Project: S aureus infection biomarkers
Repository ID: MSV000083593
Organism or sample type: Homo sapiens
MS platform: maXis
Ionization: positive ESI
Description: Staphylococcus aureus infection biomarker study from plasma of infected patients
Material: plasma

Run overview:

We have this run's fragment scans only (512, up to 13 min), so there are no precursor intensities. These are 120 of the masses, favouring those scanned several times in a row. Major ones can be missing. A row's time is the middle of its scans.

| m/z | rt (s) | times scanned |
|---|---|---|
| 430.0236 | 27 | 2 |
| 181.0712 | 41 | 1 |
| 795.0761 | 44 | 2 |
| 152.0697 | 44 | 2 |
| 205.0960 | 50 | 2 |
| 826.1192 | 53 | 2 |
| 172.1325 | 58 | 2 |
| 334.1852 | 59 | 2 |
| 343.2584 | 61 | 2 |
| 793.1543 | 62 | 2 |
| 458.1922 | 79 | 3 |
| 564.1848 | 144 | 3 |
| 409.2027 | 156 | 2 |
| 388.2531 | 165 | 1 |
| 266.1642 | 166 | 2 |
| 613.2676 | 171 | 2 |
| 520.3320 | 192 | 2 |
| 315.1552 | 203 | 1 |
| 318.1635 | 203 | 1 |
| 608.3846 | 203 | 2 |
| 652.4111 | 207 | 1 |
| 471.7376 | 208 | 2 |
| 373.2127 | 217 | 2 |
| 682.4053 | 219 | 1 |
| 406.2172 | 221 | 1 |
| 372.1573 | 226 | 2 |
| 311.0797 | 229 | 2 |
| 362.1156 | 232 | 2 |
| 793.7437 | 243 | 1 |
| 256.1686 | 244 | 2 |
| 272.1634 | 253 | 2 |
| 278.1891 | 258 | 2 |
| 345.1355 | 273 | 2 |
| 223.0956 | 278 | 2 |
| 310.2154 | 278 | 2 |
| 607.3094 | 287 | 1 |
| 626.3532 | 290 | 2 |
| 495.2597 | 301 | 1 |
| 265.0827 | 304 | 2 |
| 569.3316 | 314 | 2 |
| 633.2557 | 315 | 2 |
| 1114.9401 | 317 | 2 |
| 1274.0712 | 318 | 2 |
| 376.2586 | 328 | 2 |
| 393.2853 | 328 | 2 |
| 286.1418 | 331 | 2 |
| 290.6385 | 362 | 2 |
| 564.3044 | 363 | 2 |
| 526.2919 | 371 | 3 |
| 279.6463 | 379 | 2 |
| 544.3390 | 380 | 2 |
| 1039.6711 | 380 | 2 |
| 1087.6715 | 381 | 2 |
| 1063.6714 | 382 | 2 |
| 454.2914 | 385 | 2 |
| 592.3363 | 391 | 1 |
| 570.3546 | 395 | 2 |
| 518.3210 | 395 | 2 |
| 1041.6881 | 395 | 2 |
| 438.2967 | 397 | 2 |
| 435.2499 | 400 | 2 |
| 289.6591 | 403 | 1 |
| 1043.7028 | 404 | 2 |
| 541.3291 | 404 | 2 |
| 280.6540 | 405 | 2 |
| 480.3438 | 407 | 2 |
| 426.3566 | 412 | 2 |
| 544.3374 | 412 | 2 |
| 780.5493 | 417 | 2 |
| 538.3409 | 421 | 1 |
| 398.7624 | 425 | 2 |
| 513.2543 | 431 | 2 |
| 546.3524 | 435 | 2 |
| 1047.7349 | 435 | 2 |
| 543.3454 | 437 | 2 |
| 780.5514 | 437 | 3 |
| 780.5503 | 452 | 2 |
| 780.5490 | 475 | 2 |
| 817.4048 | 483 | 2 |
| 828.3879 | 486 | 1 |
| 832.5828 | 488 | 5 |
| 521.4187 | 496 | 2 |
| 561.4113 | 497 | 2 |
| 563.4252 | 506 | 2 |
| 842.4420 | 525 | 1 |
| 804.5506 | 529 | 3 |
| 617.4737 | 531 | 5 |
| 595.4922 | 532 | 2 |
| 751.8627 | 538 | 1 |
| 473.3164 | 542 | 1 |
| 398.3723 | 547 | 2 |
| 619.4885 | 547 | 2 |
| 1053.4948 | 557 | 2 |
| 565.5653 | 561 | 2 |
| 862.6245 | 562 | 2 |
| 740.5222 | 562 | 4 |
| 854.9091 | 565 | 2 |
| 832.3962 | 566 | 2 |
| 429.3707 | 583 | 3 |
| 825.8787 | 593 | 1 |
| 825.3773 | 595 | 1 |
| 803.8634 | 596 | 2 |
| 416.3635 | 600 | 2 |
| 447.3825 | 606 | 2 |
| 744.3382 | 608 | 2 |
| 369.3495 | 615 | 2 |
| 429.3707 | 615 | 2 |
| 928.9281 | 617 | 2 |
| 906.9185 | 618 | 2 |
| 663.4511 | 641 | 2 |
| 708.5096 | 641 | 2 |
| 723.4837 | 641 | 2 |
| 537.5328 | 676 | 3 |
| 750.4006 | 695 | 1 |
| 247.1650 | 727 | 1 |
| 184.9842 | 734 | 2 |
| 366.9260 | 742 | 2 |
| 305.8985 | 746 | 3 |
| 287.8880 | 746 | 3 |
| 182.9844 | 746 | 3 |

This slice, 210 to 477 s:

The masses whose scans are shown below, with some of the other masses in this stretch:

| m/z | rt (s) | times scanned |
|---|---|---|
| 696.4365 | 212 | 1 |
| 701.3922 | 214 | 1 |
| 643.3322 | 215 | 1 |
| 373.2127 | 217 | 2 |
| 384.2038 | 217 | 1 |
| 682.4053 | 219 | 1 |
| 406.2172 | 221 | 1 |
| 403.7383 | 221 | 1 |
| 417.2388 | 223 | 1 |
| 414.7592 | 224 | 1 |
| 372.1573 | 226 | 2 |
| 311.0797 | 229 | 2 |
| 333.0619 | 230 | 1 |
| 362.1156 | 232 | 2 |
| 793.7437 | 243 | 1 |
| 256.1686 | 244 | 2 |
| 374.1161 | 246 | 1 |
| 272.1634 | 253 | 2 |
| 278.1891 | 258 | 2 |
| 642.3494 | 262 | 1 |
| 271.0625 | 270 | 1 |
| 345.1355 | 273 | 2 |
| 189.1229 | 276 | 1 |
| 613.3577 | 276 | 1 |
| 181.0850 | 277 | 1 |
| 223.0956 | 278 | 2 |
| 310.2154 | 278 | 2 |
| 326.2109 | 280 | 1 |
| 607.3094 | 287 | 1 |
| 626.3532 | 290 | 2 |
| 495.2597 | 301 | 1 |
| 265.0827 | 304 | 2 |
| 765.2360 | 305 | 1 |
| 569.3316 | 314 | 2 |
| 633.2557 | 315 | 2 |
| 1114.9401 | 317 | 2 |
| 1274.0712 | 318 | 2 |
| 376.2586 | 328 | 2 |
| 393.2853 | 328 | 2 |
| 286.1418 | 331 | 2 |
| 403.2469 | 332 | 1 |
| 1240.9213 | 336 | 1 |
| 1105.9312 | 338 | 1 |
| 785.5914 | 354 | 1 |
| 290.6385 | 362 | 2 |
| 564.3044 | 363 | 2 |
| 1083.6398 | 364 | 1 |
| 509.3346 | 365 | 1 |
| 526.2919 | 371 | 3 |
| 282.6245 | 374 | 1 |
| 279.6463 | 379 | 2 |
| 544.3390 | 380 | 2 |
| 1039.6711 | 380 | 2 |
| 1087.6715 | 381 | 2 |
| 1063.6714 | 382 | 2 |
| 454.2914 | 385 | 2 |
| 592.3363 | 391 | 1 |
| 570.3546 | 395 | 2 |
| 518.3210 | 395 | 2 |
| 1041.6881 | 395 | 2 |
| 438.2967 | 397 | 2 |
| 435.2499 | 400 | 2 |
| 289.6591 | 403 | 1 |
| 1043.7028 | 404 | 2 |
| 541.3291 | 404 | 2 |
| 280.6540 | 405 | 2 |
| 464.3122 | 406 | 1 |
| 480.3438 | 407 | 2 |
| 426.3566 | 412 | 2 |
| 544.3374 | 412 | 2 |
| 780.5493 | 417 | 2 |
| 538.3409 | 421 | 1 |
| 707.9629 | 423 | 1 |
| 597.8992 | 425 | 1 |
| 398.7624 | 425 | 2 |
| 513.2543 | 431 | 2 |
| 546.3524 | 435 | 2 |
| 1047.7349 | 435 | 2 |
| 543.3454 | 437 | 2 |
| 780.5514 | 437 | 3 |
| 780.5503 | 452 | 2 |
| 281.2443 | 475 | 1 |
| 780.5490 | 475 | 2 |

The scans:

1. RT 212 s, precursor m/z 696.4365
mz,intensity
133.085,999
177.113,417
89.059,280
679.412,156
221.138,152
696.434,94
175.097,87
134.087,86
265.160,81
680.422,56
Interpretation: Ion formula C30H66NO16+; adduct and structure open. Estimated probability 0.99. Likely class: Organooxygen compounds.
Peak assignments: 696.434 C30H66NO16+ precursor; 679.412 C30H63O16+ (NH3 lost); 221.138 C10H21O5+; 177.113 C11H15NO+•; 133.085 C6H13O3+; 89.059 C4H9O2+

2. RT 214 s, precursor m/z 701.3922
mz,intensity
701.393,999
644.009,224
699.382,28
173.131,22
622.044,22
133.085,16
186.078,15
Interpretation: Tentative composition C30H62NaO16+. This ion alone may not settle the call.

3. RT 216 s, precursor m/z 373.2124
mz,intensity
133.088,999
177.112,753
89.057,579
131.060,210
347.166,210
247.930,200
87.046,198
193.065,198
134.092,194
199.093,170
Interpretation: Likely magnesium adduct ion: MgC17H35NO4S+. Estimated probability 0.54.

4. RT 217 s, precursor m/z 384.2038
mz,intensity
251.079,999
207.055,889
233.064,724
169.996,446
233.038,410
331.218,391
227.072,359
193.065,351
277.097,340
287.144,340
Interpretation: Tentative composition C23H27N3NaO+. This ion alone may not settle the call. Some main peaks are unassigned, so the spectrum may be mixed.

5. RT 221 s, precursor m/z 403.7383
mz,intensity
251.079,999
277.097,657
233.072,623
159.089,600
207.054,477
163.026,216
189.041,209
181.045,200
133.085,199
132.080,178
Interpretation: Fragments with one fitting formula: 132.080 C9H10N+.

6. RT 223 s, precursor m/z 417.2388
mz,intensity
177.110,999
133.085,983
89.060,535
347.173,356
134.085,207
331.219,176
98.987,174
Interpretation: Likely magnesium adduct ion: MgC13H37N4O9+. Estimated probability 0.59.

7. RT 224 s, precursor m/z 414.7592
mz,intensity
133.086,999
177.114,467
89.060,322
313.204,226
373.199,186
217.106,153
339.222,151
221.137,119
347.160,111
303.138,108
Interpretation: Fragments with one fitting formula: 133.086 C6H13O3+, 89.060 C4H9O2+.

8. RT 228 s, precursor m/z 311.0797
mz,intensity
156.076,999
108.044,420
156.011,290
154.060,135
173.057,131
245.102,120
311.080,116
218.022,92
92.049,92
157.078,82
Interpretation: Likely Sulfadimethoxine, COc1cc(NS(=O)(=O)c2ccc(N)cc2)nc(OC)n1 (C12H14N4O4S, [M+H]+). Estimated probability 0.78. Likely class: Benzene and substituted derivatives.
Ranked candidates for C12H14N4O4S [M+H]+: Sulfadimethoxine, COc1cc(NS(=O)(=O)c2ccc(N)cc2)nc(OC)n1 78%; sulphamoprine, COc1cc(OC)nc(NS(=O)(=O)c2ccc(N)cc2)n1 9%; Sulfadoxine, COc1ncnc(NS(=O)(=O)c2ccc(N)cc2)c1OC 5%; other 8%
Peak assignments: 311.080 C12H15N4O4S+ precursor; 245.102 C12H13N4O2+ (H2O2S lost); 218.022 C6H8N3O4S+ from *S(=O)(=O)Nc1cc(OC)nc(OC)n1; 173.057 C9H7N3O+•; 156.076 C6H10N3O2+ from *Nc1cc(OC)nc(OC)n1; 156.011 C6H6NO2S+ from *S(=O)(=O)c1ccc(N)cc1; 154.060 C6H8N3O2+ from *Nc1cc(OC)nc(OC)n1; 108.044 C6H6NO+; 92.049 C6H6N+ from *c1ccc(N)cc1

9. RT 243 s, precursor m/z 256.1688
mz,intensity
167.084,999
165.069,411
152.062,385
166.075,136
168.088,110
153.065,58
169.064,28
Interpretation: Ion formula C17H22NO+; adduct and structure open. Estimated probability 1.00. Likely class: Benzene and substituted derivatives.
Peak assignments: 167.084 C13H11+ (C4H11NO lost); 152.062 C12H8+•

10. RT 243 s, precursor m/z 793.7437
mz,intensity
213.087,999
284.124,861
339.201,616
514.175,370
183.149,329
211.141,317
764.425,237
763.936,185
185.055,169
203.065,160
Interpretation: Not annotated.

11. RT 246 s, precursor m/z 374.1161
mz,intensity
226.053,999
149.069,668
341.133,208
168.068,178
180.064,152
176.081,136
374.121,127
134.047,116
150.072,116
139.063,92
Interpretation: Likely COC(=O)c1cnc(CSc2nc3ccc(OC)cc3[nH]2)c(C)c1OC (C18H19N3O4S, [M+H]+). Estimated probability 0.72. Likely class: Benzimidazoles.
Ranked candidates for C18H19N3O4S [M+H]+: COC(=O)c1cnc(CSc2nc3ccc(OC)cc3[nH]2)c(C)c1OC 72%; other 28%
Peak assignments: 341.133 C18H19N3O4+•; 226.053 C10H12NO3S+ from *SCc1ncc(C(=O)OC)c(OC)c1C; 180.064 C9H10NO3+ from *c1ncc(C(=O)OC)c(OC)c1C; 176.081 C9H10N3O+ (C9H10O3S lost); 149.069 C8H9N2O+ from *c1nc2ccc(OC)cc2[nH]1; 134.047 C7H6N2O+•

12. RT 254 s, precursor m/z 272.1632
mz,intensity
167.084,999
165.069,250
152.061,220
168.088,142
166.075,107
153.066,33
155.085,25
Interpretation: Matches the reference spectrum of Diphenhydramine-N-oxide. Formula C17H21NO2, ion [M+H]+, structure C[N+](C)([O-])CCOC(c1ccccc1)c1ccccc1.
Peak assignments: 167.084 C13H11+ from *C(c1ccccc1)c1ccccc1; 155.085 C12H11+ (C5H11NO2 lost); 152.061 C12H8+•

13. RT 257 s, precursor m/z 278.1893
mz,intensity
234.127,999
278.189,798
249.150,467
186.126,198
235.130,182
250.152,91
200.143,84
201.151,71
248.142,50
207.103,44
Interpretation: Tentative formulas, best first: C20H24N+ 0.89. Top candidate: [M+H]+ of C20H23N. Assuming C20H24N+: fragment formulas: 248.142 C18H18N+, 234.127 C17H16N+, 200.143 C14H18N+, 186.126 C13H16N+.

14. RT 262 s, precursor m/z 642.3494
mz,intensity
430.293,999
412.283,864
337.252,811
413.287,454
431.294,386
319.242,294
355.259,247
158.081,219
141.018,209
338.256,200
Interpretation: Tentatively CC(CCC(=O)NCC(=O)O)C1CCC2C3C(O)CC4CC(OC5OC(C(=O)O)C(O)C(O)C5O)CCC4(C)C3CC(O)C12C or a related isomer (C32H51NO12, [M+H]+). Estimated probability 0.52. Likely class: Steroids and steroid derivatives.
Ranked candidates for C32H51NO12 [M+H]+: CC(CCC(=O)NCC(=O)O)C1CCC2C3C(O)CC4CC(OC5OC(C(=O)O)C(O)C(O)C5O)CCC4(C)C3CC(O)C12C 38%; CC(CCC(=O)NCC(=O)O)C1CCC2C3C(O)CC4CC(O)CCC4(C)C3CC(OC3OC(C(=O)O)C(O)C(O)C3O)C12C (in silico) 4%; CC(CCC(=O)NCC(=O)O)C1CCC2C3CCC4CC(OC5OC(C(=O)O)C(O)C(O)C5O)CC(O)C4(C)C3CC(O)C12C 4%; other 54%
Peak assignments: 430.293 C26H40NO4+; 413.287 C23H41O6+; 412.283 C26H38NO3+; 337.252 C24H33O+; 319.242 C24H31+; 158.081 C7H12NO3+; 141.018 C6H5O4+

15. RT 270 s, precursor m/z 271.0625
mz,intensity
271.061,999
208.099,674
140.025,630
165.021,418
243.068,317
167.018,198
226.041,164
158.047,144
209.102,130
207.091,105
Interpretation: Likely formula C15H11ClN2O ([M+H]+, ion C15H12ClN2O+). Estimated probability 0.99. Likely class: Benzodiazepines.
Peak assignments: 271.061 C15H12ClN2O+ precursor; 243.068 C14H12ClN2+ (CO lost); 226.041 C14H9ClN+ (CH3NO lost); 208.099 C14H12N2+•; 207.091 C14H11N2+ (CHClO lost); 165.021 C8H6ClN2+ (C7H6O lost); 158.047 C9H6N2O+•; 140.025 C7H7ClN+ (C8H5NO lost)

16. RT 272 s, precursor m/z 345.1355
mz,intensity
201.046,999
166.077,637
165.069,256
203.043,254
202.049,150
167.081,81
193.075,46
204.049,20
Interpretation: Likely De(carboxymethoxy) cetirizine acetic acid, O=C(O)CN1CCN(C(c2ccccc2)c2ccc(Cl)cc2)CC1 (C19H21ClN2O2, [M+H]+). Estimated probability 0.78. Likely class: Benzene and substituted derivatives.
Ranked candidates for C19H21ClN2O2 [M+H]+: De(carboxymethoxy) cetirizine acetic acid, O=C(O)CN1CCN(C(c2ccccc2)c2ccc(Cl)cc2)CC1 78%; other 22%
Peak assignments: 201.046 C13H10Cl+ from *C(c1ccccc1)c1ccc(Cl)cc1; 193.075 C13H9N2+ (C6H13ClO2 lost); 166.077 C13H10+•; 165.069 C13H9+ (C6H13ClN2O2 lost)

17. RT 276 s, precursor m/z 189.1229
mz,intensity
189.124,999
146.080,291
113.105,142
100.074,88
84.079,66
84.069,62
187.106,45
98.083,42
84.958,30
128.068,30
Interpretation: Likely formula C8H16N2O3 ([M+H]+, ion C8H17N2O3+). Estimated probability 0.97. Likely class: Diazinanes.
Ranked candidates for C8H16N2O3 [M+H]+: 2-(2-piperazin-1-ylethoxy)acetic acid, O=C(O)COCCN1CCNCC1 48%; 2-hydroxy-1-[4-(2-hydroxyethyl)piperazin-1-yl]ethanone, O=C(CO)N1CCN(CCO)CC1 4%; other 48%
Peak assignments: 189.124 C8H17N2O3+ precursor; 146.080 C6H12NO3+ (C2H5N lost); 84.079 C5H10N+ (C3H7NO3 lost)

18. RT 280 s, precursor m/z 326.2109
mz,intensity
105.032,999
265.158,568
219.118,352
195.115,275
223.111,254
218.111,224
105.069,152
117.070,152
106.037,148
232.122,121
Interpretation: Tentative composition C21H28NO2+. Estimated probability 0.65.
Peak assignments: 265.158 C19H21O+ (C2H7NO lost); 232.122 C18H16+•; 223.111 C16H15O+ (C5H13NO lost); 195.115 C15H15+ (C6H13NO2 lost); 117.070 C9H9+; 105.069 C8H9+; 105.032 C7H5O+

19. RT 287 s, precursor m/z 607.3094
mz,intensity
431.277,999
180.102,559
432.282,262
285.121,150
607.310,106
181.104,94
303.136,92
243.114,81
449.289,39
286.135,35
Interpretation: Tentative composition C30H48NaO11+. Estimated probability 0.66.
Ranked candidates for C30H48O11 [M+Na]+: Cholic acid glucuronide, CC(CCC(=O)O)C1CCC2C3C(O)CC4CC(OC5OC(C(=O)O)C(O)C(O)C5O)CCC4(C)C3CC(O)C12C 13%; hyocholate 6-O-(beta-glucuronate), CC(CCC(=O)O)C1CCC2C3C(O)C(OC4OC(C(=O)O)C(O)C(O)C4O)C4CC(O)CCC4(C)C3CCC12C 3%; other 84%
Peak assignments: 607.310 C30H48NaO11+ precursor; 303.136 C21H19O2+

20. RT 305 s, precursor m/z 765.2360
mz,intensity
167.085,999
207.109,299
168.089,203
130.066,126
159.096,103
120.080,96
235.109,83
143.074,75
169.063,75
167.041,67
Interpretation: Fragments with one fitting formula: 130.066 C9H8N+, 120.080 C8H10N+.

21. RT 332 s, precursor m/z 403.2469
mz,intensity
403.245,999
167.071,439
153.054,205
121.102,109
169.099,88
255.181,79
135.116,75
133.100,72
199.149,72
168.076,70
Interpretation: Tentative composition C24H35O5+.

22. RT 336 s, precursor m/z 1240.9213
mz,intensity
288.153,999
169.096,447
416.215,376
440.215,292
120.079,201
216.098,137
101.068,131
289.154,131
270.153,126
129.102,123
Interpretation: Fragments with one fitting formula: 129.102 C6H13N2O+.

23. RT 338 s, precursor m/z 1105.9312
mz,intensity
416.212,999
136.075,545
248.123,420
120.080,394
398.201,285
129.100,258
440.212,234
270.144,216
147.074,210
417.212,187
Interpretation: Fragments with one fitting formula: 120.080 C8H10N+.

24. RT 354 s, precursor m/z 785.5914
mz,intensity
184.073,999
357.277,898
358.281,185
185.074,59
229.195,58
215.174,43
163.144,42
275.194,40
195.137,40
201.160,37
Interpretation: No confident match or formula.

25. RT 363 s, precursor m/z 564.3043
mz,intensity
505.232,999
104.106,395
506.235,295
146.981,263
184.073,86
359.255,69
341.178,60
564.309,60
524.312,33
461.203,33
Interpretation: Likely the lipid LPC 20:5 (C28H48NO7P, [M+Na]+). Estimated probability 0.73.
Peak assignments: 564.309 C28H48NNaO7P+ precursor; 505.232 C25H39NaO7P+ (C3H9N lost); 146.981 C2H5NaO4P+; 104.106 C5H14NO+

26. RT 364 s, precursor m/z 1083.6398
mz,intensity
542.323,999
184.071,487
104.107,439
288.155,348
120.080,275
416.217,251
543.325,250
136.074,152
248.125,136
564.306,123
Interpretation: Comes out with scan 25, and the two masses fit one molecule, C28H48NO7P, as [M+Na]+ there and [2M+H]+ here. The ion is then C56H97N2O14P2+.
Peak assignments: 416.217 C20H35NO6P+; 288.155 C10H27NO6P+; 136.074 C8H10NO+; 120.080 C8H10N+; 104.107 C5H14NO+

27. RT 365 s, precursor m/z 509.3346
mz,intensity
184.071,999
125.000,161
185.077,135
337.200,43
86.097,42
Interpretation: Tentative composition C24H50N2O7P+. This ion alone may not settle the call.

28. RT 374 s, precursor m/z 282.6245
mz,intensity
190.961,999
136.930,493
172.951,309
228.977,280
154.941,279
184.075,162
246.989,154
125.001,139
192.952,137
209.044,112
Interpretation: Likely inorganic or metal-containing ion. Estimated probability 0.80.

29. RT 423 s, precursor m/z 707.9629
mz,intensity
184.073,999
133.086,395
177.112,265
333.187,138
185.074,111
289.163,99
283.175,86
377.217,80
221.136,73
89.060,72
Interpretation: Fragments with one fitting formula: 133.086 C6H13O3+, 89.060 C4H9O2+.

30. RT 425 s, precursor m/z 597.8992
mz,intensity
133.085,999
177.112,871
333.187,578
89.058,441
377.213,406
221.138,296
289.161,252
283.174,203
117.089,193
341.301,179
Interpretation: Fragments with one fitting formula: 89.058 C4H9O2+.

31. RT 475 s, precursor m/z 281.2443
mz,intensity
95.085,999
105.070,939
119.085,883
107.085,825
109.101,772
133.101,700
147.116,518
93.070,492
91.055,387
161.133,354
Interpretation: Not annotated.

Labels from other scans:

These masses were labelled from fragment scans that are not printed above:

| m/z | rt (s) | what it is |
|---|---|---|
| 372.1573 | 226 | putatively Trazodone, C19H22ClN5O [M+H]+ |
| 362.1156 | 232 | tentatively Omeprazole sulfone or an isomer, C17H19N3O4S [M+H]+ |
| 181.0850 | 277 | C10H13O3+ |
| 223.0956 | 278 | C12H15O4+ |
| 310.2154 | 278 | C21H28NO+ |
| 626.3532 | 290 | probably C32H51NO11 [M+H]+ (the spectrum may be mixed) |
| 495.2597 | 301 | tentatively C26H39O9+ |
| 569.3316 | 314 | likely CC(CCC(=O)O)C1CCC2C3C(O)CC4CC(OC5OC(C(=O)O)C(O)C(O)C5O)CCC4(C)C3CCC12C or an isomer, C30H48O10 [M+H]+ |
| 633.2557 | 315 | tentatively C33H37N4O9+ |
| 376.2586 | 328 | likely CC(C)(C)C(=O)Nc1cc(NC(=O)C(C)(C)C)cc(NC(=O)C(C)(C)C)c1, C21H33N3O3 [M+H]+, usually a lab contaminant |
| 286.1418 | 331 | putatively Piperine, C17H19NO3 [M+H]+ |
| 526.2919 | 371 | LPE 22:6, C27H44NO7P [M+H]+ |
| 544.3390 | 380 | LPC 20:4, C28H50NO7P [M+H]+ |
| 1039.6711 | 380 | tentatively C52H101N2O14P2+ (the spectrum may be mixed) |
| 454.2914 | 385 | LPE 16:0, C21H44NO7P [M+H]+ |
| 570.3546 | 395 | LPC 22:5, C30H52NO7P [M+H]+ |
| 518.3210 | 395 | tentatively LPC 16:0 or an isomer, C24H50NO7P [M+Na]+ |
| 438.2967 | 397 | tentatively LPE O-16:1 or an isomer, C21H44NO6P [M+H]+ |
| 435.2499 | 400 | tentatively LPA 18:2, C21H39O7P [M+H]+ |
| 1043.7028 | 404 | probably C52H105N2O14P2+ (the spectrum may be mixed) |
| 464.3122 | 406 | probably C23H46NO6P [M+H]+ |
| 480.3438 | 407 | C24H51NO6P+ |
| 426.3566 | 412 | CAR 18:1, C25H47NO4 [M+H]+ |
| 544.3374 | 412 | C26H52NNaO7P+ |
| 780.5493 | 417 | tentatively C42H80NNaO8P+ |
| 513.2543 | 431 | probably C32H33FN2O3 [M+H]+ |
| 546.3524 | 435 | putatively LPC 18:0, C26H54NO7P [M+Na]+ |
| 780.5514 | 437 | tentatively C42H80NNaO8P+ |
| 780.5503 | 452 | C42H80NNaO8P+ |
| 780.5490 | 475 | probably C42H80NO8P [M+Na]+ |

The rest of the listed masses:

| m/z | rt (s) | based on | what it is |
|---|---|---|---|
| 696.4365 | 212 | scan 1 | C30H66NO16+, in a PEG-type series, so probably a contaminant |
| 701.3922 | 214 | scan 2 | tentatively C30H62NaO16+ |
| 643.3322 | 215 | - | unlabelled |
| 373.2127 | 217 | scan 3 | probably a magnesium adduct ion |
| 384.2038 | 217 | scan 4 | tentatively C23H27N3NaO+ (the spectrum may be mixed) |
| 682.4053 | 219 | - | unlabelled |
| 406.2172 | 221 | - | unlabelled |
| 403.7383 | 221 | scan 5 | unlabelled |
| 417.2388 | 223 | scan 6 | probably a magnesium adduct ion |
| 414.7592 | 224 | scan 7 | unlabelled |
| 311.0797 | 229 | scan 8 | likely Sulfadimethoxine, C12H14N4O4S [M+H]+, often an added standard |
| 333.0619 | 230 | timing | probably [M+Na]+ of the molecule that gives 311.0797 (likely Sulfadimethoxine), often an added standard |
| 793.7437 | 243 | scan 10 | unlabelled |
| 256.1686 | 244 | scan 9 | C17H22NO+ |
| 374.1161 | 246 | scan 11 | likely COC(=O)c1cnc(CSc2nc3ccc(OC)cc3[nH]2)c(C)c1OC, C18H19N3O4S [M+H]+ |
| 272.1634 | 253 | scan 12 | putatively Diphenhydramine-N-oxide, C17H21NO2 [M+H]+ |
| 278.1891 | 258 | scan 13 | unlabelled |
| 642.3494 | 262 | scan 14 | tentatively CC(CCC(=O)NCC(=O)O)C1CCC2C3C(O)CC4CC(OC5OC(C(=O)O)C(O)C(O)C5O)CCC4(C)C3CC(O)C12C or an isomer, C32H51NO12 [M+H]+ |
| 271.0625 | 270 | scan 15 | probably C15H11ClN2O [M+H]+ |
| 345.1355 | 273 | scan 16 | likely De(carboxymethoxy) cetirizine acetic acid, C19H21ClN2O2 [M+H]+ |
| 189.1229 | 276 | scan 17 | probably C8H16N2O3 [M+H]+ |
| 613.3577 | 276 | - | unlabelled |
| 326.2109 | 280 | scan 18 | tentatively C21H28NO2+ |
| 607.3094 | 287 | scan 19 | tentatively C30H48NaO11+ |
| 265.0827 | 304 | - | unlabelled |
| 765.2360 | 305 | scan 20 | unlabelled |
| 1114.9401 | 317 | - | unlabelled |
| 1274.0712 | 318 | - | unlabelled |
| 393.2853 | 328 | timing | probably [M+NH4]+ of the molecule that gives 376.2586 (C21H33N3O3), usually a lab contaminant |
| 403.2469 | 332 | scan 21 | tentatively C24H35O5+ |
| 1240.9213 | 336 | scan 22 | unlabelled |
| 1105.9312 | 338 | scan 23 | unlabelled |
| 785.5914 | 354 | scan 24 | unlabelled |
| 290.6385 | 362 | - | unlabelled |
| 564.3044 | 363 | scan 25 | likely LPC 20:5, C28H48NO7P [M+Na]+ |
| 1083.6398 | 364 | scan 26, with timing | probably [2M+H]+ of the molecule that gives 564.3044 (likely LPC 20:5) |
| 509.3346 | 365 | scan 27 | tentatively C24H50N2O7P+ |
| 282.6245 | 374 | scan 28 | probably an inorganic or metal-containing ion |
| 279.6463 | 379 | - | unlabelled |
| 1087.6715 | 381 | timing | probably [2M+H]+ of the molecule that gives 544.3390 (LPC 20:4) |
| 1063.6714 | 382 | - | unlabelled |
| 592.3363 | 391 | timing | probably [M+Na]+ of the molecule that gives 570.3546 (LPC 22:5) |
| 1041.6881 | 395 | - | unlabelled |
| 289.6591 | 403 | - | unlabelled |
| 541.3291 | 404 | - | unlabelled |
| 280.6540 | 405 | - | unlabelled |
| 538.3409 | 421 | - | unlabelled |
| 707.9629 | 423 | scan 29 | unlabelled |
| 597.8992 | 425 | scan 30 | unlabelled |
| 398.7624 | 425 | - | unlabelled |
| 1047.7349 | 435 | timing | probably [2M+H]+ of the molecule that gives 546.3524 (putatively LPC 18:0) |
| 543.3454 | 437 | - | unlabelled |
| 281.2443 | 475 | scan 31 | unlabelled |

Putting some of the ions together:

- At 229 s, 2 masses probably come from one molecule, likely Sulfadimethoxine (C12H14N4O4S), often an added standard: 311.0797 [M+H]+ and 333.0619 [M+Na]+.
- At 328 s, 2 masses probably come from one molecule, likely CC(C)(C)C(=O)Nc1cc(NC(=O)C(C)(C)C)cc(NC(=O)C(C)(C)C)c1 (C21H33N3O3), usually a lab contaminant: 376.2586 [M+H]+ and 393.2853 [M+NH4]+.
- At 363 s, 2 masses probably come from one molecule, likely LPC 20:5 (C28H48NO7P): 564.3044 [M+Na]+ and 1083.6398 [2M+H]+.
- At 380 s, 2 masses probably come from one molecule, LPC 20:4 (C28H50NO7P): 544.3390 [M+H]+ and 1087.6715 [2M+H]+.
- At 395 s, 2 masses probably come from one molecule, LPC 22:5 (C30H52NO7P): 570.3546 [M+H]+ and 592.3363 [M+Na]+.
- At 435 s, 2 masses probably come from one molecule, putatively LPC 18:0 (C26H54NO7P): 546.3524 [M+Na]+ and 1047.7349 [2M+H]+.